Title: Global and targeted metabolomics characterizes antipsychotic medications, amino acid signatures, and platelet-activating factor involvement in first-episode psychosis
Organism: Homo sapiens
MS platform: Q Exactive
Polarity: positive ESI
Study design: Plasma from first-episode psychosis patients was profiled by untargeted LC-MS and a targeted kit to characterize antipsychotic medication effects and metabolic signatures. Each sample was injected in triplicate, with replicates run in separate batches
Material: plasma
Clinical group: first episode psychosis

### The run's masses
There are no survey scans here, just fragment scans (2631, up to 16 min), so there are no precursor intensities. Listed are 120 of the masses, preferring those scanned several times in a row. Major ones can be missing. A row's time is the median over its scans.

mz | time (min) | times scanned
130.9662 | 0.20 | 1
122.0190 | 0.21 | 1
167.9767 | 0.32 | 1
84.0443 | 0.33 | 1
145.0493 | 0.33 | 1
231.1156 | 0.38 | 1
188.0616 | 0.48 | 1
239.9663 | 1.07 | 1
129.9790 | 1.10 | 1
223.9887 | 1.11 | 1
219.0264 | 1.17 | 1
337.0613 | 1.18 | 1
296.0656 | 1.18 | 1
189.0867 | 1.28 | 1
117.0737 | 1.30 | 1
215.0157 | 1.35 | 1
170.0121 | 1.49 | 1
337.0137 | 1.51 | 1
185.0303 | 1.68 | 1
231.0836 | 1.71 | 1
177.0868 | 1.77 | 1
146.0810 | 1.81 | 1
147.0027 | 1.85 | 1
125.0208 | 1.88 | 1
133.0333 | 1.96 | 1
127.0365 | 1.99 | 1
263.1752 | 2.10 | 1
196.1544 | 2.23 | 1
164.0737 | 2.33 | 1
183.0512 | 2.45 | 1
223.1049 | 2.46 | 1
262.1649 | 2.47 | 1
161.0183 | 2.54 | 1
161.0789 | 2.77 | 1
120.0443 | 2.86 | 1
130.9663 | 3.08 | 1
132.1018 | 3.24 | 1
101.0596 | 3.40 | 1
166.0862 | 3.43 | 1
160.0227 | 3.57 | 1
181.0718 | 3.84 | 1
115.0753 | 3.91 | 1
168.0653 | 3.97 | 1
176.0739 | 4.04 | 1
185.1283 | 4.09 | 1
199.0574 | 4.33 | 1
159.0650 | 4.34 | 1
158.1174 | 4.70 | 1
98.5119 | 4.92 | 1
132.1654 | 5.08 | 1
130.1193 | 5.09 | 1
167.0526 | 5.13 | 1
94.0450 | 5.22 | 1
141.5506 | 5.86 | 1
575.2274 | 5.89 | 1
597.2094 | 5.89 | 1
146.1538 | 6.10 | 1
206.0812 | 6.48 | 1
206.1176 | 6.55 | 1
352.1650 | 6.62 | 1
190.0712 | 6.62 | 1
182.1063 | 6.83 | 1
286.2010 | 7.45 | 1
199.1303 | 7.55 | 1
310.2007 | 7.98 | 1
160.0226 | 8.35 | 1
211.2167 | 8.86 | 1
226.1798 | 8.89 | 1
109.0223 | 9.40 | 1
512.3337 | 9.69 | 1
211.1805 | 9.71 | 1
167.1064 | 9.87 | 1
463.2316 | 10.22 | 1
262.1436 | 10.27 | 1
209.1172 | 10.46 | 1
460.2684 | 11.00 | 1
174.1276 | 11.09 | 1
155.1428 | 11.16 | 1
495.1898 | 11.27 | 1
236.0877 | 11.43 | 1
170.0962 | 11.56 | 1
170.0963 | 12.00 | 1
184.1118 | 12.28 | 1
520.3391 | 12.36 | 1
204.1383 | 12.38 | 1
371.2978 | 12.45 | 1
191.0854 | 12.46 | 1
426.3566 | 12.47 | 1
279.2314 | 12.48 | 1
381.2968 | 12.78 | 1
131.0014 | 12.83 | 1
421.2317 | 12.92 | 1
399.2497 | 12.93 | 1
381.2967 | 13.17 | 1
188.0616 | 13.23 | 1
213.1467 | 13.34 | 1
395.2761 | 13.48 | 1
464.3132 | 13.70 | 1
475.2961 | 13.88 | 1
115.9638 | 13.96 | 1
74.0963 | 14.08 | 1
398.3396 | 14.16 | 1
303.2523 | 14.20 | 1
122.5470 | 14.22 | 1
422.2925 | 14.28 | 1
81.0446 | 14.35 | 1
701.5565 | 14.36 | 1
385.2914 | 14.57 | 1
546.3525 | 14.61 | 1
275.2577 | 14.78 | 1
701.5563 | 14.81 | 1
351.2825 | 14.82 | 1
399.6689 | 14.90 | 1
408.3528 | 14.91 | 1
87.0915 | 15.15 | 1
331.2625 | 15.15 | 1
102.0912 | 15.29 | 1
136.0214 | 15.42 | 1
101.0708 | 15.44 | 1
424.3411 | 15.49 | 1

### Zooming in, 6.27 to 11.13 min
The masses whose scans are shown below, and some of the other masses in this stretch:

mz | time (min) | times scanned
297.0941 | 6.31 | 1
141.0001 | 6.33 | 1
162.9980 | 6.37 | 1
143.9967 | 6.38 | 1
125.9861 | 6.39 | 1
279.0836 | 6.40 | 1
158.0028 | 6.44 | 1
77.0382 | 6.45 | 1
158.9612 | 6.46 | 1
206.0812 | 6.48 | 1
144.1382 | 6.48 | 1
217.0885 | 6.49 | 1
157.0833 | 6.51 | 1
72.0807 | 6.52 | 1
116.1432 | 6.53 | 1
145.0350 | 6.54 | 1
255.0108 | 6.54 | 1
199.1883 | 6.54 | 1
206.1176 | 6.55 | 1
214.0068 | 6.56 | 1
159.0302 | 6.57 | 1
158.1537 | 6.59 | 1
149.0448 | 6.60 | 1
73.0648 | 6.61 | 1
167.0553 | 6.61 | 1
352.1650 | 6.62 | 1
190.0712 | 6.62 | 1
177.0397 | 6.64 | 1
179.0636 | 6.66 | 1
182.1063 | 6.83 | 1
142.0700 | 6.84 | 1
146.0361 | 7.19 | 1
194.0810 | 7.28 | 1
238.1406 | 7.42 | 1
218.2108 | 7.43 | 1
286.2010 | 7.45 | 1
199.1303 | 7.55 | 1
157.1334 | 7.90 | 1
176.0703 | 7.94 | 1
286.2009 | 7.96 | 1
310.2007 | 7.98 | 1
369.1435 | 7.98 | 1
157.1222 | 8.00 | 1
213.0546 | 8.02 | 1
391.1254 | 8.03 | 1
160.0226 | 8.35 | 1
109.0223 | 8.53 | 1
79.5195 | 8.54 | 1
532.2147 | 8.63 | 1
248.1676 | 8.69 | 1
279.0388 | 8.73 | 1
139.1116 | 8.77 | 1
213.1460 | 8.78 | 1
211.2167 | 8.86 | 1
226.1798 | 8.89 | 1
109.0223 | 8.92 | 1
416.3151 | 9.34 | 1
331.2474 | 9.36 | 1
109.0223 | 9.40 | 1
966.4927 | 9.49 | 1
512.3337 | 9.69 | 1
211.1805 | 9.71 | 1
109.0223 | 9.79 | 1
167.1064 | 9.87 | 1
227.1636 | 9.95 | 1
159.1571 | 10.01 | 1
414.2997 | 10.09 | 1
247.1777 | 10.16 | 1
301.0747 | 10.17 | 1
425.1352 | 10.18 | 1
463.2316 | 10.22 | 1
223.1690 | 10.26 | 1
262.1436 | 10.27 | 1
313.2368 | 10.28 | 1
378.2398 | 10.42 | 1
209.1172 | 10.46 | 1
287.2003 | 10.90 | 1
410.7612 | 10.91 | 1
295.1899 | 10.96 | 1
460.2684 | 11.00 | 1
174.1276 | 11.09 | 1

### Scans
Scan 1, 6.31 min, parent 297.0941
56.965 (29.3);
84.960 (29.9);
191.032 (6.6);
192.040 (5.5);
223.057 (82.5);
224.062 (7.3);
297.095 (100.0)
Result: Ion formula probably C12H18NaO7+.
Annotated peaks:
  191.032 = C8H8NaO4+
  223.057 = C9H12NaO5+
  297.095 = C12H18NaO7+ precursor

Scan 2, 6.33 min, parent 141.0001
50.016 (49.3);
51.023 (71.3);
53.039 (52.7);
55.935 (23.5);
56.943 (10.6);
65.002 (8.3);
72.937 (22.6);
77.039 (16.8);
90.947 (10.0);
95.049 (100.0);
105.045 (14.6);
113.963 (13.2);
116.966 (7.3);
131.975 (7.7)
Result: The ion is C6H5O2S+. Some main peaks are unassigned, so the spectrum may be mixed.

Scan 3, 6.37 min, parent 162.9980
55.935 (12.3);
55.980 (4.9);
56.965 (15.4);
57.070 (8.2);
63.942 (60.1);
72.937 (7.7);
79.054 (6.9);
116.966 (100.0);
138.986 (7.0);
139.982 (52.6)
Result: Likely inorganic or metal-containing ion.

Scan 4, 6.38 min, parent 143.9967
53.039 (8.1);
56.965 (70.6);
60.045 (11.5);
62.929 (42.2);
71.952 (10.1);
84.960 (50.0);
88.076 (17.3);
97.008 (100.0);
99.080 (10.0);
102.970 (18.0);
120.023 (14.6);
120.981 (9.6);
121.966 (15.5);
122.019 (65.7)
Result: Likely inorganic or metal-containing ion. A better scan would help confirm this.

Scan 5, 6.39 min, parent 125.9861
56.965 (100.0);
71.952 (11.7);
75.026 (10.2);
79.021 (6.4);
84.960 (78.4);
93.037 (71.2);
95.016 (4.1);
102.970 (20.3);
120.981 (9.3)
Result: Likely inorganic or metal-containing ion.

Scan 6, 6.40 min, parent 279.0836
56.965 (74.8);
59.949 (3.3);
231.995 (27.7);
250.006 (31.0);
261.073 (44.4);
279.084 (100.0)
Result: Probably not a sample metabolite as such: calcium adduct ion, CaC12H19N2OS+.

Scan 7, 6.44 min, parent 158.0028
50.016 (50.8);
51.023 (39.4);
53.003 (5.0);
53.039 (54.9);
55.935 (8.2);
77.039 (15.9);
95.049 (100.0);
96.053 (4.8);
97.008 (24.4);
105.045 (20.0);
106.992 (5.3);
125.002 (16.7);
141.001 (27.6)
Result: No formula scored well. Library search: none.

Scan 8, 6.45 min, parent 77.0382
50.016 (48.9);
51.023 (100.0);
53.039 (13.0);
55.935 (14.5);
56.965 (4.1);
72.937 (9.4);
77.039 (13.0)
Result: Tentatively Phenol, Oc1ccccc1 (C6H6O, [M+H-H2O]+).
Annotated peaks:
  50.016 = C4H2+•
  51.023 = C4H3+
  77.039 = C6H5+ precursor
Ranked candidates for C6H6O [M+H-H2O]+:
  Phenol, Oc1ccccc1: 68%
  not listed: 32%

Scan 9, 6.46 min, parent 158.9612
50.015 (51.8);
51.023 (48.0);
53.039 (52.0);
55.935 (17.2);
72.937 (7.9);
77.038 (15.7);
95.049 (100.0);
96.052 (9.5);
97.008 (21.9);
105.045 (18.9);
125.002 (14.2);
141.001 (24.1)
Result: No formula scored well. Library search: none.

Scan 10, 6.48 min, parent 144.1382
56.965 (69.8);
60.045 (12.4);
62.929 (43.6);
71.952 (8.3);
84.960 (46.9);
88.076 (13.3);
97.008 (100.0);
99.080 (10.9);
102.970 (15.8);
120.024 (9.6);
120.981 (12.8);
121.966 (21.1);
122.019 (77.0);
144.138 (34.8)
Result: The ion is C8H18NO+. A better scan would help confirm this. Some main peaks are unassigned, so the spectrum may be mixed.

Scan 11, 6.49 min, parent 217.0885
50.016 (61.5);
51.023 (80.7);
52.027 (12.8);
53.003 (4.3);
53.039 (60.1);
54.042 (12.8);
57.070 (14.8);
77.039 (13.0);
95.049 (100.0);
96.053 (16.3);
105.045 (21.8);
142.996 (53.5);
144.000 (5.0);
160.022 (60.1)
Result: Small ions: 95.049 C6H7O+, 57.070 C4H9+, 53.039 C4H5+, 51.023 C4H3+. Formula candidates: C10H17O3S+ 0.11. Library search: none.

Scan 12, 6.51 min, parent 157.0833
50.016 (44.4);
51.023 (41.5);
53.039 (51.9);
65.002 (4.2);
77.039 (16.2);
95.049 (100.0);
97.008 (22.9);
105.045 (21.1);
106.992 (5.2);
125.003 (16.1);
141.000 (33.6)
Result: Ion formula probably C6H14NaO3+. This spectrum alone may not be enough to confirm it.

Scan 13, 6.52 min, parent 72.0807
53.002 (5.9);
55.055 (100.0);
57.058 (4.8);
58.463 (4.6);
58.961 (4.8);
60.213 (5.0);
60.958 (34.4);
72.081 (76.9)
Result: The ion is C4H10N+.
Annotated peaks:
  55.055 = C4H7+
  72.081 = C4H10N+ precursor

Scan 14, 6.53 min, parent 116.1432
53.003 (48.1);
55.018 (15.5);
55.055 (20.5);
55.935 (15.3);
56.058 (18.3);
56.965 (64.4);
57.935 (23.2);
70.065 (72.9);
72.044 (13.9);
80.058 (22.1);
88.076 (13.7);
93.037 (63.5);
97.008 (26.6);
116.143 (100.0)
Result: No formula scored well. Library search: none.

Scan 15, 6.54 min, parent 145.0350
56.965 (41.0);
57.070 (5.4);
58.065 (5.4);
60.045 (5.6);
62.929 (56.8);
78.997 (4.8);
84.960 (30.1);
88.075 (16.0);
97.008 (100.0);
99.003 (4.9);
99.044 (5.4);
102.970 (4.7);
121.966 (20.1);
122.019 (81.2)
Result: Small ions: 99.044 C5H7O2+. No formula scored well. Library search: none.

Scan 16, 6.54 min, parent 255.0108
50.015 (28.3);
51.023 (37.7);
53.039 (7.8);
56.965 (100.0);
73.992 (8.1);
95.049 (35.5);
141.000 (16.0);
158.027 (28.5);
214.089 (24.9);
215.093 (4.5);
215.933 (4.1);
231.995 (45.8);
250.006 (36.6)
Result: Small ions: 53.039 C4H5+, 51.023 C4H3+. No formula scored well. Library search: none.

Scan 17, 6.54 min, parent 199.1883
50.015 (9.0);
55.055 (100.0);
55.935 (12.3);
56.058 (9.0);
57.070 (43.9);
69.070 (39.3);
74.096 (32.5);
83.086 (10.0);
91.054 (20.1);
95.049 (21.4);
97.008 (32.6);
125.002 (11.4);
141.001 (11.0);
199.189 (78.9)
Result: Small ions: 74.096 C4H12N+. No formula scored well. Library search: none.

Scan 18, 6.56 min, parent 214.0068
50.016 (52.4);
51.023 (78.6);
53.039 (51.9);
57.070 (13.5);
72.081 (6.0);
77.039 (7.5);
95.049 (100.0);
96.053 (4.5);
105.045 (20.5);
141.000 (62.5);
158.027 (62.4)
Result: No formula scored well. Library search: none.

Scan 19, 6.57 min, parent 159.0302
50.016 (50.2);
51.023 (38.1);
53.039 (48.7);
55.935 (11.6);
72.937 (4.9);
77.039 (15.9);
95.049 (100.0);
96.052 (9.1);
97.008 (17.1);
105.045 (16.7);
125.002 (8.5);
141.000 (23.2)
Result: The ion is C6H8NO2S+. What was isolated is the M+1 isotope of that ion.

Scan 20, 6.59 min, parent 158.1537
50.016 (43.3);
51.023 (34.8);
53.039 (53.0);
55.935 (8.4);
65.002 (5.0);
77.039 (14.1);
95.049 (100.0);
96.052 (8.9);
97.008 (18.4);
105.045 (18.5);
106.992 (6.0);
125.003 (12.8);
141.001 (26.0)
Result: Ion formula probably C9H20NO+. This spectrum alone may not be enough to confirm it. Some main peaks are unassigned, so the spectrum may be mixed.

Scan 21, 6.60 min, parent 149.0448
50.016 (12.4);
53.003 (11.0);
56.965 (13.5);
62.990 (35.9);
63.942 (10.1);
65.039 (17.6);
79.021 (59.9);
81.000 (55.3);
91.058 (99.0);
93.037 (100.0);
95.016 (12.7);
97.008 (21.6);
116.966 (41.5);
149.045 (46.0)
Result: Ion formula probably C6H5N4O+. Another ion of the same compound would help confirm this. Some main peaks are unassigned, so the spectrum may be mixed.

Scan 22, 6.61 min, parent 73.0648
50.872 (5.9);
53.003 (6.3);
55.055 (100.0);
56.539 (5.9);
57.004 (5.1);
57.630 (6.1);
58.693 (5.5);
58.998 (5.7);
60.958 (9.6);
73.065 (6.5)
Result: Likely formula C4H8O ([M+H]+, ion C4H9O+). Class: Organooxygen compounds.
Annotated peaks:
  55.055 = C4H7+
  73.065 = C4H9O+ precursor
Ranked candidates for C4H8O [M+H]+:
  2-methylpropanal, CC(C)C=O: 31%
  Butanone, CCC(C)=O: 10%
  3-Buten-1-ol, C=CCCO: 8%
  Cyclobutanol, OC1CCC1: 6%
  not listed: 45%

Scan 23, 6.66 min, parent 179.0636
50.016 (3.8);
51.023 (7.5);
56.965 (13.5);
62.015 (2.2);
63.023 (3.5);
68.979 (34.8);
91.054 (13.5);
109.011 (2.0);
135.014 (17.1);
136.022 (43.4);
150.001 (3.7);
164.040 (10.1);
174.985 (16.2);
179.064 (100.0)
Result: Ion formula probably C9H11N2S+.
Annotated peaks:
  51.023 = C4H3+
  63.023 = C5H3+
  68.979 = C3HS+
  91.054 = C7H7+
  109.011 = C6H5S+
  135.014 = C7H5NS+•
  136.022 = C7H6NS+
  164.040 = C8H8N2S+•
  179.064 = C9H11N2S+ precursor
Ranked candidates for C9H10N2S [M+H]+:
  N,N-dimethyl-1,3-benzothiazol-2-amine, CN(C)c1nc2ccccc2s1: 48%
  not listed: 52%

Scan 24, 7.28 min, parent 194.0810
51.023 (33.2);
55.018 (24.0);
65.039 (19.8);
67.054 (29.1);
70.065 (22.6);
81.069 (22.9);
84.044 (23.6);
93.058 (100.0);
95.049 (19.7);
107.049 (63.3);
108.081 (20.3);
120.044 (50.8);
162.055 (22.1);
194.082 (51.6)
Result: Likely formula C10H11NO3 ([M+H]+, ion C10H12NO3+).
Annotated peaks:
  51.023 = C4H3+
  55.018 = C3H3O+
  65.039 = C5H5+
  67.054 = C5H7+
  70.065 = C4H8N+
  81.069 = C6H9+
  84.044 = C4H6NO+
  93.058 = C6H7N+•
  95.049 = C6H7O+
  107.049 = C7H7O+
  108.081 = C7H10N+
  120.044 = C7H6NO+
  162.055 = C9H8NO2+
  194.082 = C10H12NO3+ precursor
Ranked candidates for C10H11NO3 [M+H]+:
  methyl 4-acetamidobenzoate, COC(=O)c1ccc(NC(C)=O)cc1: 21%
  not listed: 79%

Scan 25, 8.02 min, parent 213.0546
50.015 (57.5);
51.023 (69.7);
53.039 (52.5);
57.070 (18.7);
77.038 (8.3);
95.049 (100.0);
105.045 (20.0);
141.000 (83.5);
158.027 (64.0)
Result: Small ions: 105.045 C6H5N2+, 77.038 C6H5+, 57.070 C4H9+, 51.023 C4H3+. No formula scored well. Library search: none.

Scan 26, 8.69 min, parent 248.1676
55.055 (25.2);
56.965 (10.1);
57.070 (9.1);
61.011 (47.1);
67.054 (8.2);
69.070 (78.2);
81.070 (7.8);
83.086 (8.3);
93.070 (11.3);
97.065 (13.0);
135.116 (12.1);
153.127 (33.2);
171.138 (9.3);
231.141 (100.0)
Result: The ion is C12H26NO2S+.
Annotated peaks:
  55.055 = C4H7+
  57.070 = C4H9+
  61.011 = C2H5S+
  67.054 = C5H7+
  69.070 = C5H9+
  81.070 = C6H9+
  83.086 = C6H11+
  93.070 = C7H9+
  97.065 = C6H9O+
  135.116 = C10H15+
  153.127 = C10H17O+
  171.138 = C10H19O2+
  231.141 = C12H23O2S+

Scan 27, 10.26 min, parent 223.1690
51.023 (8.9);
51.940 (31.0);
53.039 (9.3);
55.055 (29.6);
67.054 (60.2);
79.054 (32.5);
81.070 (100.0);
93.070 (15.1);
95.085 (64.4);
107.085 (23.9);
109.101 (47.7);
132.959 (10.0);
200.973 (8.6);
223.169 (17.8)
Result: The ion is C14H23O2+.
Annotated peaks:
  51.023 = C4H3+
  53.039 = C4H5+
  55.055 = C4H7+
  67.054 = C5H7+
  79.054 = C6H7+
  81.070 = C6H9+
  93.070 = C7H9+
  95.085 = C7H11+
  107.085 = C8H11+
  109.101 = C8H13+
  223.169 = C14H23O2+ precursor

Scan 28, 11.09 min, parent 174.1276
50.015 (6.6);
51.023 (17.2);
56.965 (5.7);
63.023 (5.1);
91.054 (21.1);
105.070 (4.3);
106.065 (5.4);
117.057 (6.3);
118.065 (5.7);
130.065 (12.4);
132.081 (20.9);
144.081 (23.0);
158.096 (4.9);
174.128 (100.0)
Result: Likely formula C12H15N ([M+H]+, ion C12H16N+).
Annotated peaks:
  50.015 = C4H2+•
  51.023 = C4H3+
  63.023 = C5H3+
  91.054 = C7H7+
  105.070 = C8H9+
  106.065 = C7H8N+
  117.057 = C8H7N+•
  118.065 = C8H8N+
  130.065 = C9H8N+
  132.081 = C9H10N+
  144.081 = C10H10N+
  158.096 = C11H12N+
  174.128 = C12H16N+ precursor
Ranked candidates for C12H15N [M+H]+:
  2,2,4-Trimethyl-1,2-dihydroquinoline, CC1=CC(C)(C)Nc2ccccc21: 22%
  not listed: 78%

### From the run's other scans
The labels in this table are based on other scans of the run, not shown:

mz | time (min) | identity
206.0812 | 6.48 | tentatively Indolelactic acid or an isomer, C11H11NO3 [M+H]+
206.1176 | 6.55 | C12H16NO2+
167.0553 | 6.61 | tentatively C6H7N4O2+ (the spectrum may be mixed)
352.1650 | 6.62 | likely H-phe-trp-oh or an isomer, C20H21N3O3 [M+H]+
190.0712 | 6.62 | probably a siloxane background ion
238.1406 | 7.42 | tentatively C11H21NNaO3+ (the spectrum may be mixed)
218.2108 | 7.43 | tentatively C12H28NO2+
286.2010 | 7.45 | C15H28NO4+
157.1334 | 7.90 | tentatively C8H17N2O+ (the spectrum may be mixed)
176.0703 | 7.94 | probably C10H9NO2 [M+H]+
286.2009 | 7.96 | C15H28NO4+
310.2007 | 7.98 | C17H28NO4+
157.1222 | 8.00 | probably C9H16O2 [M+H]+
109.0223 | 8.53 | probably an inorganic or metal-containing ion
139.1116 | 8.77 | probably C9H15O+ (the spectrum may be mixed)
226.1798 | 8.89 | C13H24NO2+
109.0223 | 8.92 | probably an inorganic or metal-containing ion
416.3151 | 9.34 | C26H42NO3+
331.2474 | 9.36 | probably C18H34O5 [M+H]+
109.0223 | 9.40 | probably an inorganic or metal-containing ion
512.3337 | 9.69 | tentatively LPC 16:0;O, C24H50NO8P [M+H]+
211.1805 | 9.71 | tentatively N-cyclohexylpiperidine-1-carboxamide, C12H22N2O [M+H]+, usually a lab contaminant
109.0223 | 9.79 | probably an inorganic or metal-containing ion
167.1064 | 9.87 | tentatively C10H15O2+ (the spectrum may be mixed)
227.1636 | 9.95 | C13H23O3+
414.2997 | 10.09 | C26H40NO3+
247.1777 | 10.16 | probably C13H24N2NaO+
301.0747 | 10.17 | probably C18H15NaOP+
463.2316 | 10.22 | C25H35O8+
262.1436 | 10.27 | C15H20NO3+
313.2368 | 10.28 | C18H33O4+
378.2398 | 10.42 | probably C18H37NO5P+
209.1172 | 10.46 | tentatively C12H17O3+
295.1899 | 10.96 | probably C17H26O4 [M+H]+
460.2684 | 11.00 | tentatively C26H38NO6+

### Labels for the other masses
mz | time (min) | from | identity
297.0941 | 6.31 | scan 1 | tentatively C12H18NaO7+
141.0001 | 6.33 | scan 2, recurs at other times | probably C6H5O2S+ (the spectrum may be mixed) (perhaps background, or a peak's tail)
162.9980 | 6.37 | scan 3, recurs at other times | probably an inorganic or metal-containing ion (perhaps background, or a peak's tail)
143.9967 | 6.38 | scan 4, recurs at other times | probably an inorganic or metal-containing ion (perhaps background, or a peak's tail)
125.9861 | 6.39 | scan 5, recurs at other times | probably an inorganic or metal-containing ion (perhaps background, or a peak's tail)
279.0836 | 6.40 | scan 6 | probably a calcium adduct ion
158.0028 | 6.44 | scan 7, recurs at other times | unassigned (perhaps background, or a peak's tail)
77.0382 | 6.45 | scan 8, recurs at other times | tentatively Phenol, C6H6O [M+H-H2O]+ (perhaps background, or a peak's tail)
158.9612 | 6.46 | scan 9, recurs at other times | unassigned (perhaps background, or a peak's tail)
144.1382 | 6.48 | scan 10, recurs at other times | probably C8H18NO+ (the spectrum may be mixed) (perhaps background, or a peak's tail)
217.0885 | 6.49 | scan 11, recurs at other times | unassigned (perhaps background, or a peak's tail)
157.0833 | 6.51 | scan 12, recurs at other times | tentatively C6H14NaO3+ (perhaps background, or a peak's tail)
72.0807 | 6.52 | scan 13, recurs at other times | C4H10N+ (perhaps background, or a peak's tail)
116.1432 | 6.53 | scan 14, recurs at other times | unassigned (perhaps background, or a peak's tail)
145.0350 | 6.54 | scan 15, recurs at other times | unassigned (perhaps background, or a peak's tail)
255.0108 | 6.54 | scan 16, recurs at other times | unassigned (perhaps background, or a peak's tail)
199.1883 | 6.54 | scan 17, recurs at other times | unassigned (perhaps background, or a peak's tail)
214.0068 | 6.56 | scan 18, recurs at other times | unassigned (perhaps background, or a peak's tail)
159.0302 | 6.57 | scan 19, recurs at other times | perhaps an isotope peak of C6H8NO2S+ (perhaps background, or a peak's tail)
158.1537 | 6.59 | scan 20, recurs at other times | tentatively C9H20NO+ (the spectrum may be mixed) (perhaps background, or a peak's tail)
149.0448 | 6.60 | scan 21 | tentatively C6H5N4O+ (the spectrum may be mixed)
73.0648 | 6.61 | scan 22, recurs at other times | probably C4H8O [M+H]+ (perhaps background, or a peak's tail)
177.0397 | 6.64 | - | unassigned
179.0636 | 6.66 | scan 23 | tentatively C9H11N2S+
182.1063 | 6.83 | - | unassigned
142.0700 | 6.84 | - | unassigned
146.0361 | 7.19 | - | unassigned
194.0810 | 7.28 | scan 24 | probably C10H11NO3 [M+H]+
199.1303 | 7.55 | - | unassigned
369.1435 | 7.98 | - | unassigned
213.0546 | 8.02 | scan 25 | unassigned
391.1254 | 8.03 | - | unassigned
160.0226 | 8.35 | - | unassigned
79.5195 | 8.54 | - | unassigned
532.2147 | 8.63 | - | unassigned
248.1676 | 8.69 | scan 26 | C12H26NO2S+
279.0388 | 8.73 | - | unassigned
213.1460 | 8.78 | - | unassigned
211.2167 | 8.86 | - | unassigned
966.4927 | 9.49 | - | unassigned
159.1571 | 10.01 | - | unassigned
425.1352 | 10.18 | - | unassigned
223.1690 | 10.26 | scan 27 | C14H23O2+
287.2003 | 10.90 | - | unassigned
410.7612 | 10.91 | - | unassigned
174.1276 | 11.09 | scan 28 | probably C12H15N [M+H]+